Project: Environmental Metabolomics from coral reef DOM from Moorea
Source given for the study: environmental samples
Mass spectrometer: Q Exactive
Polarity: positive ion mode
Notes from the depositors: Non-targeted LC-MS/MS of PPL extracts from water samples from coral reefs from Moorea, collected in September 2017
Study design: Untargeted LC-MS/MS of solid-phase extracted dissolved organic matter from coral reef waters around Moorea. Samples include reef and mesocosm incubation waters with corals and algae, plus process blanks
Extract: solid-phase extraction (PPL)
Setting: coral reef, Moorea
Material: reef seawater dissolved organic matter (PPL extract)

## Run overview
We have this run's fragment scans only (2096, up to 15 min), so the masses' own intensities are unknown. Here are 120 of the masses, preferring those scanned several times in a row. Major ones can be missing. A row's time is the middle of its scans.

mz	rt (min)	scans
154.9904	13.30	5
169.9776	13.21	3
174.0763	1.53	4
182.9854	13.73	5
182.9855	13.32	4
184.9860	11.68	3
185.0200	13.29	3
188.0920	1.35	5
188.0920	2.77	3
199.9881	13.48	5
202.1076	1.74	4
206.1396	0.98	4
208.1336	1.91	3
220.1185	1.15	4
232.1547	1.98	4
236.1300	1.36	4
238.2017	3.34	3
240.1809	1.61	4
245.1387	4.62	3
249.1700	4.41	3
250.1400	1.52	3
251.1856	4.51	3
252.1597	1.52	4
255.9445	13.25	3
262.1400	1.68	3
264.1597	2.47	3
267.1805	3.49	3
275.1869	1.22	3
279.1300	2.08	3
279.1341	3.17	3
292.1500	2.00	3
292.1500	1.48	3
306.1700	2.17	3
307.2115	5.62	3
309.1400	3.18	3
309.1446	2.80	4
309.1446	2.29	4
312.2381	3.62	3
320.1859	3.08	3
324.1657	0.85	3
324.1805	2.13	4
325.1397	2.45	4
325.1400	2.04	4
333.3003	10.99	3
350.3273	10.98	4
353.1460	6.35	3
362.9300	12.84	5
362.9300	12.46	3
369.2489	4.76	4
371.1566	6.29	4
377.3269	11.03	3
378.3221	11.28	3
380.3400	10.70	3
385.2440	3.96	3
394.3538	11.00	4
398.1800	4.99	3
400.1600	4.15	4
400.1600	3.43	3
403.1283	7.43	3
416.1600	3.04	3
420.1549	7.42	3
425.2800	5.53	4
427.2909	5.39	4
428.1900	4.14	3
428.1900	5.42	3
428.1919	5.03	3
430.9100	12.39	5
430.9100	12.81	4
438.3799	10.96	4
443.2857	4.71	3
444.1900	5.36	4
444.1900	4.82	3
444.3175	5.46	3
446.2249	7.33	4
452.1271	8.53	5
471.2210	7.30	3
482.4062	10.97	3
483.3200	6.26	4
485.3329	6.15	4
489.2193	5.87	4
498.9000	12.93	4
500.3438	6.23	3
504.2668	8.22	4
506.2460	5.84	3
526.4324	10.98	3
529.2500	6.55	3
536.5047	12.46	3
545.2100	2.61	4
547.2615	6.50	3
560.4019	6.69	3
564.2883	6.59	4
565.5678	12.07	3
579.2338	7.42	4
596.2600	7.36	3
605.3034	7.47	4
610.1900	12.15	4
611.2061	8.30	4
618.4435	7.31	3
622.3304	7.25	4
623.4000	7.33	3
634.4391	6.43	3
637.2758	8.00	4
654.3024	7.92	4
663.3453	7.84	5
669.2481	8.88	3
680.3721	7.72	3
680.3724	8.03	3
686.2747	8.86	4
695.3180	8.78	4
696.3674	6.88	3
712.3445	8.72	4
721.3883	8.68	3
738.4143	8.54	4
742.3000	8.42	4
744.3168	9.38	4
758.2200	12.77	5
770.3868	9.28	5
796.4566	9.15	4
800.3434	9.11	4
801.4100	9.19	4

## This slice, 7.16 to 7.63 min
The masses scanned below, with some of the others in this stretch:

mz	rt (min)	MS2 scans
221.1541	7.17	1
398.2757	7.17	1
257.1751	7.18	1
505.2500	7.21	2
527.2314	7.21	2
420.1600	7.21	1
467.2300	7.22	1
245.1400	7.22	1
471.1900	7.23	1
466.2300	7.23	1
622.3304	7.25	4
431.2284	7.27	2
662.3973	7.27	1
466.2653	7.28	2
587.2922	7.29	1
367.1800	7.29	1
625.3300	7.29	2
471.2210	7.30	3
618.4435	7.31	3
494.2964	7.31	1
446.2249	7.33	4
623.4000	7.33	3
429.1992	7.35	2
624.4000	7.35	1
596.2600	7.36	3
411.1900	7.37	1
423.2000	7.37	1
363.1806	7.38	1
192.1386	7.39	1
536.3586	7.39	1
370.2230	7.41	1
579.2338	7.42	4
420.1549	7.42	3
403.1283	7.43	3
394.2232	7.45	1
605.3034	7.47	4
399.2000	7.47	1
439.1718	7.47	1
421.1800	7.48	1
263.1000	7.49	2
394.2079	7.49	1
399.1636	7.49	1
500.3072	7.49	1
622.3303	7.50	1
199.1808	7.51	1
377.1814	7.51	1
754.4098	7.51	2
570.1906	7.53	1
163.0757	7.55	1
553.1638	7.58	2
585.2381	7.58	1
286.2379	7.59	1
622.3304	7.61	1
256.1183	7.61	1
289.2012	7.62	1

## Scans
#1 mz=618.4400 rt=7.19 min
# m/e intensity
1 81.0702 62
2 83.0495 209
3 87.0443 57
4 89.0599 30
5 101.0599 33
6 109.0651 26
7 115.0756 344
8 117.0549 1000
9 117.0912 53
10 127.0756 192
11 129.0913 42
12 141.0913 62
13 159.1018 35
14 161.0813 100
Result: Fragments with one fitting formula: 161.0813 C7H13O4+, 141.0913 C8H13O2+, 127.0756 C7H11O2+, 117.0912 C6H13O2+, 117.0549 C5H9O3+, 115.0756 C6H11O2+, 87.0443 C4H7O2+, 83.0495 C5H7O+, 81.0702 C6H9+. No confident formula. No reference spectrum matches.

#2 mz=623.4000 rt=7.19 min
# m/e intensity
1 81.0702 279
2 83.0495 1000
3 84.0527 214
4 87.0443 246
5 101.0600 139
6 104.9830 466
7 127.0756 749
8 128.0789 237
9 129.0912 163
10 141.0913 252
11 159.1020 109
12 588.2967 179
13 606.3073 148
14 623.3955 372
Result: Likely formula C29H60O12 ([M+Na]+, ion C29H60NaO12+). This ion alone may not settle the call. Estimated probability 0.87.
Peak assignments:
- 81.0702: C6H9+
- 83.0495: C5H7O+
- 87.0443: C4H7O2+
- 101.0600: C5H9O2+
- 104.9830: C2HO5+
- 127.0756: C7H11O2+
- 129.0912: C7H13O2+
- 141.0913: C8H13O2+
- 159.1020: C8H15O3+
- 623.3955: C29H60NaO12+ precursor

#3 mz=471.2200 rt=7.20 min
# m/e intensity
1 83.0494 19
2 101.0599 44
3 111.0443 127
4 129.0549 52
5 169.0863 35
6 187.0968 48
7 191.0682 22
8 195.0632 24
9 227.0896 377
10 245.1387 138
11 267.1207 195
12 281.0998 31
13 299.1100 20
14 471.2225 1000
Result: Likely formula C21H36O10 ([M+Na]+, ion C21H36NaO10+). Estimated probability 0.98.
Peak assignments:
- 83.0494: C5H7O+
- 101.0599: C5H9O2+
- 111.0443: C6H7O2+
- 129.0549: C6H9O3+
- 169.0863: C9H13O3+
- 187.0968: C9H15O4+
- 191.0682: C9H12NaO3+
- 195.0632: C8H12NaO4+
- 227.0896: C9H16NaO5+
- 245.1387: C12H21O5+
- 267.1207: C12H20NaO5+
- 281.0998: C12H18NaO6+ loss of C9H18O4
- 299.1100: C12H20NaO7+ loss of C9H16O3
- 471.2225: C21H36NaO10+ precursor

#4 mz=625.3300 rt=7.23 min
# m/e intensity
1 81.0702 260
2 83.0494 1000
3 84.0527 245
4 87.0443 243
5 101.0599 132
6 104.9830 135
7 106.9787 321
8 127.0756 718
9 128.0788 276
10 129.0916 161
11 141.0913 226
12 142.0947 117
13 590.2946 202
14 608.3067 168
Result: Fragments with one fitting formula: 141.0913 C8H13O2+, 129.0916 C7H13O2+, 127.0756 C7H11O2+, 101.0599 C5H9O2+, 87.0443 C4H7O2+, 83.0494 C5H7O+, 81.0702 C6H9+. No confident formula. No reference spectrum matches.

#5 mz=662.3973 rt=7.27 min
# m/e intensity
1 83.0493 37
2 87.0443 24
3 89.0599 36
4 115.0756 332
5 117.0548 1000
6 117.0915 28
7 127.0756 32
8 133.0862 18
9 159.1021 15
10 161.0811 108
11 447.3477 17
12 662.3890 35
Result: Likely formula C29H56O15 ([M+NH4]+, ion C29H60NO15+). Estimated probability 0.98.
Peak assignments:
- 115.0756: C6H11O2+
- 117.0548: C5H9O3+
- 161.0811: C7H13O4+
Chance of each structure for C29H56O15 [M+NH4]+:
- 0.37 C=COCCOCCOCCOCCOCCOCCOCCOCCOCCOCCOCCOCCOCC(=O)OC
- 0.12 C=COCCOCCOCCOCCOCCOCCOCCOCCOCCOCCOCCOCCOCCC(=O)O
- 0.51 something else

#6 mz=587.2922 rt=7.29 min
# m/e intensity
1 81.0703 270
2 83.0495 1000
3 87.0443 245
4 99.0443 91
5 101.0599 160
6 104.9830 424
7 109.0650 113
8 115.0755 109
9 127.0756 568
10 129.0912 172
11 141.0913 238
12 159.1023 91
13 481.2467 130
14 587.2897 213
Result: Fragments with one fitting formula: 159.1023 C8H15O3+, 141.0913 C8H13O2+, 129.0912 C7H13O2+, 127.0756 C7H11O2+, 115.0755 C6H11O2+, 109.0650 C7H9O+, 101.0599 C5H9O2+, 99.0443 C5H7O2+, 87.0443 C4H7O2+, 83.0495 C5H7O+, 81.0703 C6H9+. No confident formula. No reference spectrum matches.

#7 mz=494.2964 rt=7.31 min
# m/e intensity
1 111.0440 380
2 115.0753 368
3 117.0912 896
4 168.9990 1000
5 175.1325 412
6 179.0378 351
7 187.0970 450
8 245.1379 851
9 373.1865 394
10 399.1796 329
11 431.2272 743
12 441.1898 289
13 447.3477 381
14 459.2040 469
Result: Ion formula probably C23H44NO10+. This scan alone may not settle the call. Estimated probability 0.75.
Peak assignments:
- 111.0440: C6H7O2+
- 115.0753: C6H11O2+
- 117.0912: C6H13O2+
- 175.1325: C9H19O3+
- 187.0970: C9H15O4+
- 245.1379: C12H21O5+
- 431.2272: C21H35O9+

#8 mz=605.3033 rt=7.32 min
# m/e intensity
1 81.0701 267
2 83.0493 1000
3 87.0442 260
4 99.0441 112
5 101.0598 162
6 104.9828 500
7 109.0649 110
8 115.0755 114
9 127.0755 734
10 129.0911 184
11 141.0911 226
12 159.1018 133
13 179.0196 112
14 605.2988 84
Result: Fragments with one fitting formula: 159.1018 C8H15O3+, 141.0911 C8H13O2+, 129.0911 C7H13O2+, 127.0755 C7H11O2+, 115.0755 C6H11O2+, 109.0649 C7H9O+, 101.0598 C5H9O2+, 99.0441 C5H7O2+, 87.0442 C4H7O2+, 83.0493 C5H7O+, 81.0701 C6H9+. Candidate ion formulas, none certain: C26H53O11S2+, score 0.13. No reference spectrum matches.

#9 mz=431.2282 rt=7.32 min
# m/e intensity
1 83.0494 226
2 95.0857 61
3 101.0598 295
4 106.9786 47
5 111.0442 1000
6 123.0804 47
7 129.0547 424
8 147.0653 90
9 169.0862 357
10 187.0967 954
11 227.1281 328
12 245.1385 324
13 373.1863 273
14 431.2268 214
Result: Likely formula C21H34O9 ([M+H]+, ion C21H35O9+). Estimated probability 0.84.
Peak assignments:
- 83.0494: C5H7O+
- 95.0857: C7H11+
- 101.0598: C5H9O2+
- 111.0442: C6H7O2+
- 123.0804: C8H11O+
- 129.0547: C6H9O3+
- 147.0653: C6H11O4+
- 169.0862: C9H13O3+
- 187.0967: C9H15O4+
- 227.1281: C12H19O4+
- 245.1385: C12H21O5+ loss of C9H14O4
- 373.1863: C18H29O8+ loss of C3H6O
- 431.2268: C21H35O9+ precursor

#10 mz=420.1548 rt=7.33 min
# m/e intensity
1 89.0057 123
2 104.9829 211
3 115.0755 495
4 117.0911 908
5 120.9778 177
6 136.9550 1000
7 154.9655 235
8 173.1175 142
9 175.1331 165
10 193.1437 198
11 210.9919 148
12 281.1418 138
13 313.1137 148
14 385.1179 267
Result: Likely formula C15H30O6S3 ([M+NH4]+, ion C15H34NO6S3+). Estimated probability 0.76.
Peak assignments:
- 89.0057: C3H5OS+
- 115.0755: C6H11O2+
- 117.0911: C6H13O2+
- 136.9550: C2HO5S+
- 154.9655: C2H3O6S+
- 173.1175: C9H17O3+
- 175.1331: C9H19O3+
- 193.1437: C9H21O4+
- 281.1418: C12H25O5S+ loss of C3H9NOS2
- 313.1137: C12H25O5S2+ loss of C3H9NOS
- 385.1179: C15H29O5S3+ loss of H2O + NH3

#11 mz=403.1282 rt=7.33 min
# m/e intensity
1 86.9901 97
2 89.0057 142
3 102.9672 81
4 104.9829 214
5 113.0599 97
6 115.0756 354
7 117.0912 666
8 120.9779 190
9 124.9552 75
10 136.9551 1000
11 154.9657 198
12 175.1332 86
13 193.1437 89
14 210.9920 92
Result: Appears at about the same time as scan 10, and together they fit one molecule, C15H30O6S3, as [M+NH4]+ there and [M+H]+ here. The ion is then C15H31O6S3+.
Peak assignments:
- 86.9901: C3H3OS+
- 89.0057: C3H5OS+
- 102.9672: C3H3S2+
- 113.0599: C6H9O2+
- 115.0756: C6H11O2+
- 117.0912: C6H13O2+
- 136.9551: C2HO5S+
- 154.9657: C2H3O6S+
- 175.1332: C9H19O3+
- 193.1437: C9H21O4+

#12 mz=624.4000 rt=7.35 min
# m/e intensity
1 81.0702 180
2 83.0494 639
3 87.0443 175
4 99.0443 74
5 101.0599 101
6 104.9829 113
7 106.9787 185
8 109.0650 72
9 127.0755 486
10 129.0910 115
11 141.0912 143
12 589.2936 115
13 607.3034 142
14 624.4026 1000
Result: Fragments with one fitting formula: 141.0912 C8H13O2+, 129.0910 C7H13O2+, 127.0755 C7H11O2+, 109.0650 C7H9O+, 101.0599 C5H9O2+, 99.0443 C5H7O2+, 87.0443 C4H7O2+, 83.0494 C5H7O+, 81.0702 C6H9+. No confident formula. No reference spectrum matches.

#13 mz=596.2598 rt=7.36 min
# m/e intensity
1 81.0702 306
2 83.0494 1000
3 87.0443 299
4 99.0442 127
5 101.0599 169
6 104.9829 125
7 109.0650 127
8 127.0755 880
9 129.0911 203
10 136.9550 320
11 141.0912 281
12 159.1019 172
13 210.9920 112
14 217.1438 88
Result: Fragments with one fitting formula: 159.1019 C8H15O3+, 141.0912 C8H13O2+, 129.0911 C7H13O2+, 127.0755 C7H11O2+, 109.0650 C7H9O+, 101.0599 C5H9O2+, 99.0442 C5H7O2+, 87.0443 C4H7O2+, 83.0494 C5H7O+, 81.0702 C6H9+. No confident formula. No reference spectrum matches.

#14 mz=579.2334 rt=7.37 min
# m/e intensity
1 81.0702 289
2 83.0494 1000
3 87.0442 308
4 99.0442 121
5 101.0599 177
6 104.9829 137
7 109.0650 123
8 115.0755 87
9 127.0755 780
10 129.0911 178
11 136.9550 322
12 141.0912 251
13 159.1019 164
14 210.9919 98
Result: Fragments with one fitting formula: 159.1019 C8H15O3+, 141.0912 C8H13O2+, 129.0911 C7H13O2+, 127.0755 C7H11O2+, 115.0755 C6H11O2+, 109.0650 C7H9O+, 101.0599 C5H9O2+, 99.0442 C5H7O2+, 87.0442 C4H7O2+, 83.0494 C5H7O+, 81.0702 C6H9+. No confident formula. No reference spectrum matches.

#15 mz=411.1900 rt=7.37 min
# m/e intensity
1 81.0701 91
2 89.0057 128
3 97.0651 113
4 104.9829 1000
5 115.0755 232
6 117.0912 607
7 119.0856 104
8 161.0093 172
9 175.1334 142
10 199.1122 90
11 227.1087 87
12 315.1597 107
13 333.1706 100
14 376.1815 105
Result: Fragments with one fitting formula: 119.0856 C9H11+, 117.0912 C6H13O2+, 115.0755 C6H11O2+, 97.0651 C6H9O+, 81.0701 C6H9+. No confident formula. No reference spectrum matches.

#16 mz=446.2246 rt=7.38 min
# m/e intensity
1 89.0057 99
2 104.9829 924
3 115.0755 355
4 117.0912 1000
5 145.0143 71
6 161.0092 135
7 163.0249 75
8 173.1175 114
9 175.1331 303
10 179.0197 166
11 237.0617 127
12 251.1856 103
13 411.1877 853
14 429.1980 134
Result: Ion formula probably C18H40NO7S2+. Estimated probability 0.79.
Peak assignments:
- 89.0057: C3H5OS+
- 115.0755: C6H11O2+
- 117.0912: C6H13O2+
- 173.1175: C9H17O3+
- 175.1331: C9H19O3+
- 237.0617: C9H17O3S2+
- 251.1856: C12H27O5+ loss of C6H13NO2S2
- 411.1877: C18H35O6S2+ loss of H2O + NH3
- 429.1980: C18H37O7S2+ loss of NH3

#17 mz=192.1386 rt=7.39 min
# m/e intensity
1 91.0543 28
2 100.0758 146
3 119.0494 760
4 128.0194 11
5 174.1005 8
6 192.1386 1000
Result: Tentatively DEET, CCN(CC)C(=O)c1cccc(C)c1 (C12H17NO, [M+H]+). Estimated probability 0.52. Class: Benzene and substituted derivatives.
Peak assignments:
- 100.0758: C5H10NO+ loss of C7H8
- 119.0494: C8H7O+ loss of C4H11N
- 192.1386: C12H18NO+ precursor
Chance of each structure for C12H17NO [M+H]+:
- 0.52 DEET, CCN(CC)C(=O)c1cccc(C)c1
- 0.48 something else

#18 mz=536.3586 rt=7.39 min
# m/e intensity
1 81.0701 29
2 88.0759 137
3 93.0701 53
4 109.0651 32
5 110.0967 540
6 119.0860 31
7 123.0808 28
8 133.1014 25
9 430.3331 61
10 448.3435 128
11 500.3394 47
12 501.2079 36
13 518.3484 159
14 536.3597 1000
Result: Composition C30H50NO7+; not identified further. Estimated probability 0.99.
Peak assignments:
- 81.0701: C6H9+
- 88.0759: C4H10NO+
- 93.0701: C7H9+
- 109.0651: C7H9O+
- 110.0967: C7H12N+
- 119.0860: C9H11+
- 123.0808: C8H11O+
- 133.1014: C10H13+
- 430.3331: C27H44NO3+ loss of C3H6O4
- 448.3435: C27H46NO4+ loss of C3H4O3
- 500.3394: C30H46NO5+ loss of 2 H2O
- 518.3484: C30H48NO6+ loss of H2O
- 536.3597: C30H50NO7+ precursor

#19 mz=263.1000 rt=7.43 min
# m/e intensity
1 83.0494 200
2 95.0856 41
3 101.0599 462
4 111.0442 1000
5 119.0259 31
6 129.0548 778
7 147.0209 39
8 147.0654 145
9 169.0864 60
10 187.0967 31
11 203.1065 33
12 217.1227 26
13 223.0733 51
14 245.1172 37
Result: Fragments with one fitting formula: 169.0864 C9H13O3+, 147.0654 C6H11O4+, 129.0548 C6H9O3+, 111.0442 C6H7O2+, 101.0599 C5H9O2+, 83.0494 C5H7O+. No confident formula. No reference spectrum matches.

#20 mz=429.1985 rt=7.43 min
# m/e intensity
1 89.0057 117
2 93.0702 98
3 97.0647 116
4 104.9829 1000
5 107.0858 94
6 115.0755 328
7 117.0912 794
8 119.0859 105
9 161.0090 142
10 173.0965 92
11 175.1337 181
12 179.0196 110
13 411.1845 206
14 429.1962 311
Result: Ion formula probably C18H37O7S2+. This ion alone may not settle the call. Estimated probability 0.73.
Peak assignments:
- 89.0057: C3H5OS+
- 93.0702: C7H9+
- 97.0647: C6H9O+
- 107.0858: C8H11+
- 115.0755: C6H11O2+
- 117.0912: C6H13O2+
- 119.0859: C9H11+
- 173.0965: C12H13O+
- 175.1337: C9H19O3+
- 429.1962: C18H37O7S2+ precursor

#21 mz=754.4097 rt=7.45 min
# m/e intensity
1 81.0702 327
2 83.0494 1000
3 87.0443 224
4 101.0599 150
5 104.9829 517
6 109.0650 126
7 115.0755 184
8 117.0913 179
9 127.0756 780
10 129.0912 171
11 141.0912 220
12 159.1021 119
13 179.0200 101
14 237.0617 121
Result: Candidate ion formulas, none certain: C45H60N3O3S2+, score 0.65. Top candidate: [M+H]+ of C45H59N3O3S2. If C45H60N3O3S2+: assigned product ions: 237.0617 C9H17O3S2+, 179.0200 C6H11O2S2+, 159.1021 C8H15O3+, 141.0912 C8H13O2+, 129.0912 C7H13O2+, 127.0756 C7H11O2+, 117.0913 C6H13O2+, 115.0755 C6H11O2+, 109.0650 C7H9O+, 104.9829 C3H5S2+, 101.0599 C5H9O2+, 87.0443 C4H7O2+, 83.0494 C5H7O+, 81.0702 C6H9+. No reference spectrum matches.

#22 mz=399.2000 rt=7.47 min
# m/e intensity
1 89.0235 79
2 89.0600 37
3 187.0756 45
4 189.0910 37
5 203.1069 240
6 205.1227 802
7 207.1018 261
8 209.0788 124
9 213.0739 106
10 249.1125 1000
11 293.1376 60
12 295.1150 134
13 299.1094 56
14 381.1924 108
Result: Fragments with one fitting formula: 89.0235 C3H5O3+. No confident formula. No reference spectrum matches.

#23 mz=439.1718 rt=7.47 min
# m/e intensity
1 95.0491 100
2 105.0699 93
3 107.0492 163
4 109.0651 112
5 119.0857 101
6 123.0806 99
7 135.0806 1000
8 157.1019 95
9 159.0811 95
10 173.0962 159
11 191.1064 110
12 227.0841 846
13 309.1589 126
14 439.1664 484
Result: Fragments with one fitting formula: 157.1019 C12H13+, 135.0806 C9H11O+, 123.0806 C8H11O+, 119.0857 C9H11+, 109.0651 C7H9O+, 107.0492 C7H7O+, 105.0699 C8H9+, 95.0491 C6H7O+. No confident formula. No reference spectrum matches.

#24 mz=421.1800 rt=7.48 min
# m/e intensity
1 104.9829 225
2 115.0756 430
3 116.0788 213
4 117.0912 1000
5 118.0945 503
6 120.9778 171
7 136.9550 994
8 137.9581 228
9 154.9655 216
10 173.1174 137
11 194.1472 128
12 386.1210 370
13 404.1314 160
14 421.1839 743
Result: Fragments with one fitting formula: 173.1174 C9H17O3+, 117.0912 C6H13O2+, 115.0756 C6H11O2+. No confident formula. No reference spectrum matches.

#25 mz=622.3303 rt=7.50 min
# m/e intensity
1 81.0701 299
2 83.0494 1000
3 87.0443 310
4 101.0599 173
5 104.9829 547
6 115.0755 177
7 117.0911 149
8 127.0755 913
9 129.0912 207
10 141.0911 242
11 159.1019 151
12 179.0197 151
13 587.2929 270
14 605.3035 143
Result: Losses from the precursor: NH3 to 605.3035, H2O + NH3 to 587.2929. Fragments with one fitting formula: 159.1019 C8H15O3+, 141.0911 C8H13O2+, 129.0912 C7H13O2+, 127.0755 C7H11O2+, 117.0911 C6H13O2+, 115.0755 C6H11O2+, 101.0599 C5H9O2+, 87.0443 C4H7O2+, 83.0494 C5H7O+, 81.0701 C6H9+. No confident formula. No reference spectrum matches.

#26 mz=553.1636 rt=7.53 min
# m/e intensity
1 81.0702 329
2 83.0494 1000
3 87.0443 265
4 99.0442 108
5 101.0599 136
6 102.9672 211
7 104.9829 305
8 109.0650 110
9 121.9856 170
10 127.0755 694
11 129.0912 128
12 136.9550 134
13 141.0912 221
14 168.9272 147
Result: Fragments with one fitting formula: 141.0912 C8H13O2+, 129.0912 C7H13O2+, 127.0755 C7H11O2+, 109.0650 C7H9O+, 101.0599 C5H9O2+, 99.0442 C5H7O2+, 87.0443 C4H7O2+, 83.0494 C5H7O+, 81.0702 C6H9+. No confident formula. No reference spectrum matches.

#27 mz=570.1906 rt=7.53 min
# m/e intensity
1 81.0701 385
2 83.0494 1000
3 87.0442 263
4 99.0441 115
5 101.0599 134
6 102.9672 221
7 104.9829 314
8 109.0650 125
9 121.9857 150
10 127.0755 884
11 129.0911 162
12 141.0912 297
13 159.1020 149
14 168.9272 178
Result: Fragments with one fitting formula: 159.1020 C8H15O3+, 141.0912 C8H13O2+, 129.0911 C7H13O2+, 127.0755 C7H11O2+, 109.0650 C7H9O+, 101.0599 C5H9O2+, 99.0441 C5H7O2+, 87.0442 C4H7O2+, 83.0494 C5H7O+, 81.0701 C6H9+. No confident formula. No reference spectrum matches.

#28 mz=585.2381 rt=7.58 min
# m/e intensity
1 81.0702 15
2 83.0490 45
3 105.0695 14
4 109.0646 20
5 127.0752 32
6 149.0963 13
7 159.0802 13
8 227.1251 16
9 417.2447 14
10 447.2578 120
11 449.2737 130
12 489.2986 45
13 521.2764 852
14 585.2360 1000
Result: Fragments with one fitting formula: 83.0490 C5H7O+. Candidate ion formulas, none certain: C28H41O11S+, score 0.14. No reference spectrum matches.

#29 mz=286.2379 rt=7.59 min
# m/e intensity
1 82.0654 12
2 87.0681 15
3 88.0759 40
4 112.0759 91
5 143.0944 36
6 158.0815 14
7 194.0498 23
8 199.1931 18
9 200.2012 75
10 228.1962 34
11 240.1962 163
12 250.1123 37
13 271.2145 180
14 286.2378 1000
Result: Ion formula probably C16H32NO3+. Estimated probability 0.75.
Peak assignments:
- 82.0654: C5H8N+
- 88.0759: C4H10NO+ loss of C12H22O2
- 112.0759: C6H10NO+ loss of C10H22O2
- 158.0815: C7H12NO3+ loss of C9H20
- 200.2012: C12H26NO+ loss of C4H6O2
- 228.1962: C13H26NO2+ loss of C3H6O
- 240.1962: C14H26NO2+ loss of C2H6O
- 286.2378: C16H32NO3+ precursor

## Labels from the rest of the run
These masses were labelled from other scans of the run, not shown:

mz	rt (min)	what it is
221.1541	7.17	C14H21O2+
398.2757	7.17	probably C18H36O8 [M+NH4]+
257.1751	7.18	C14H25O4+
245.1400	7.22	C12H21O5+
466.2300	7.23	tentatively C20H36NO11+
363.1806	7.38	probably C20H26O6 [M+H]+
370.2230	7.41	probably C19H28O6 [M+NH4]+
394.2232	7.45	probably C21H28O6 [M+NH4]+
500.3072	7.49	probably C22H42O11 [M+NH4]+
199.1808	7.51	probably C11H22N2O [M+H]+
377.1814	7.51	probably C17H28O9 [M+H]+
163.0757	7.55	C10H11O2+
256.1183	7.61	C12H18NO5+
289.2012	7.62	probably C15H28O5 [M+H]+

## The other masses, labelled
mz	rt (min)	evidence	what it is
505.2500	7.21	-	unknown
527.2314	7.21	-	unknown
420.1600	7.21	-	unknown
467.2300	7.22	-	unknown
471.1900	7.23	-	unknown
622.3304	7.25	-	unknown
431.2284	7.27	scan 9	probably C21H34O9 [M+H]+
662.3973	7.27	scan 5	probably C29H56O15 [M+NH4]+
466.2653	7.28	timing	probably [M+NH4]+ of the molecule that gives 471.2210 (C21H36O10)
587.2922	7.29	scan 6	unknown
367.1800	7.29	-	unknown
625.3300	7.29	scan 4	unknown
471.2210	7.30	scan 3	probably C21H36O10 [M+Na]+
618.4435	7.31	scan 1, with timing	probably [M+NH4]+ of the molecule that gives 623.4000 (C29H60O12)
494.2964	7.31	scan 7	tentatively C23H44NO10+
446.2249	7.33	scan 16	tentatively C18H40NO7S2+
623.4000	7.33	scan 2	probably C29H60O12 [M+Na]+
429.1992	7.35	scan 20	tentatively C18H37O7S2+
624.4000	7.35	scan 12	unknown
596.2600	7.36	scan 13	unknown
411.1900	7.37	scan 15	unknown
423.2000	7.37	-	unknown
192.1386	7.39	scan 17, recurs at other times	tentatively DEET, C12H17NO [M+H]+ (perhaps background, or a peak's tail)
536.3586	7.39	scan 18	C30H50NO7+
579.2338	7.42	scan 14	unknown
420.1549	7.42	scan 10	probably C15H30O6S3 [M+NH4]+
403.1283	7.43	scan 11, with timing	probably [M+H]+ of the molecule that gives 420.1549 (C15H30O6S3)
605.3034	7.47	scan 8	unknown
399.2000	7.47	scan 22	unknown
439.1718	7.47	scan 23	unknown
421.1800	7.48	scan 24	unknown
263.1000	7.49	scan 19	unknown
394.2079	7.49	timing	probably [M+NH4]+ of the molecule that gives 377.1814 (C17H28O9)
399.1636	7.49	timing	probably [M+Na]+ of the molecule that gives 377.1814 (C17H28O9)
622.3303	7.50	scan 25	unknown
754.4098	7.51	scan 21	unknown
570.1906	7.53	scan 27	unknown
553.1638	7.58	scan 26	unknown
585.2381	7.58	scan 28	unknown
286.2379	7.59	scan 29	tentatively C16H32NO3+
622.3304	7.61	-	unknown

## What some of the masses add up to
- At 7.30 min, 2 masses probably come from one molecule, C21H36O10: 471.2210 [M+Na]+ and 466.2653 [M+NH4]+.
- At 7.33 min, 2 masses probably come from one molecule, C29H60O12: 623.4000 [M+Na]+ and 618.4435 [M+NH4]+.
- At 7.42 min, 2 masses probably come from one molecule, C15H30O6S3: 420.1549 [M+NH4]+ and 403.1283 [M+H]+.
- At 7.51 min, 3 masses probably come from one molecule, C17H28O9: 377.1814 [M+H]+, 399.1636 [M+Na]+ and 394.2079 [M+NH4]+.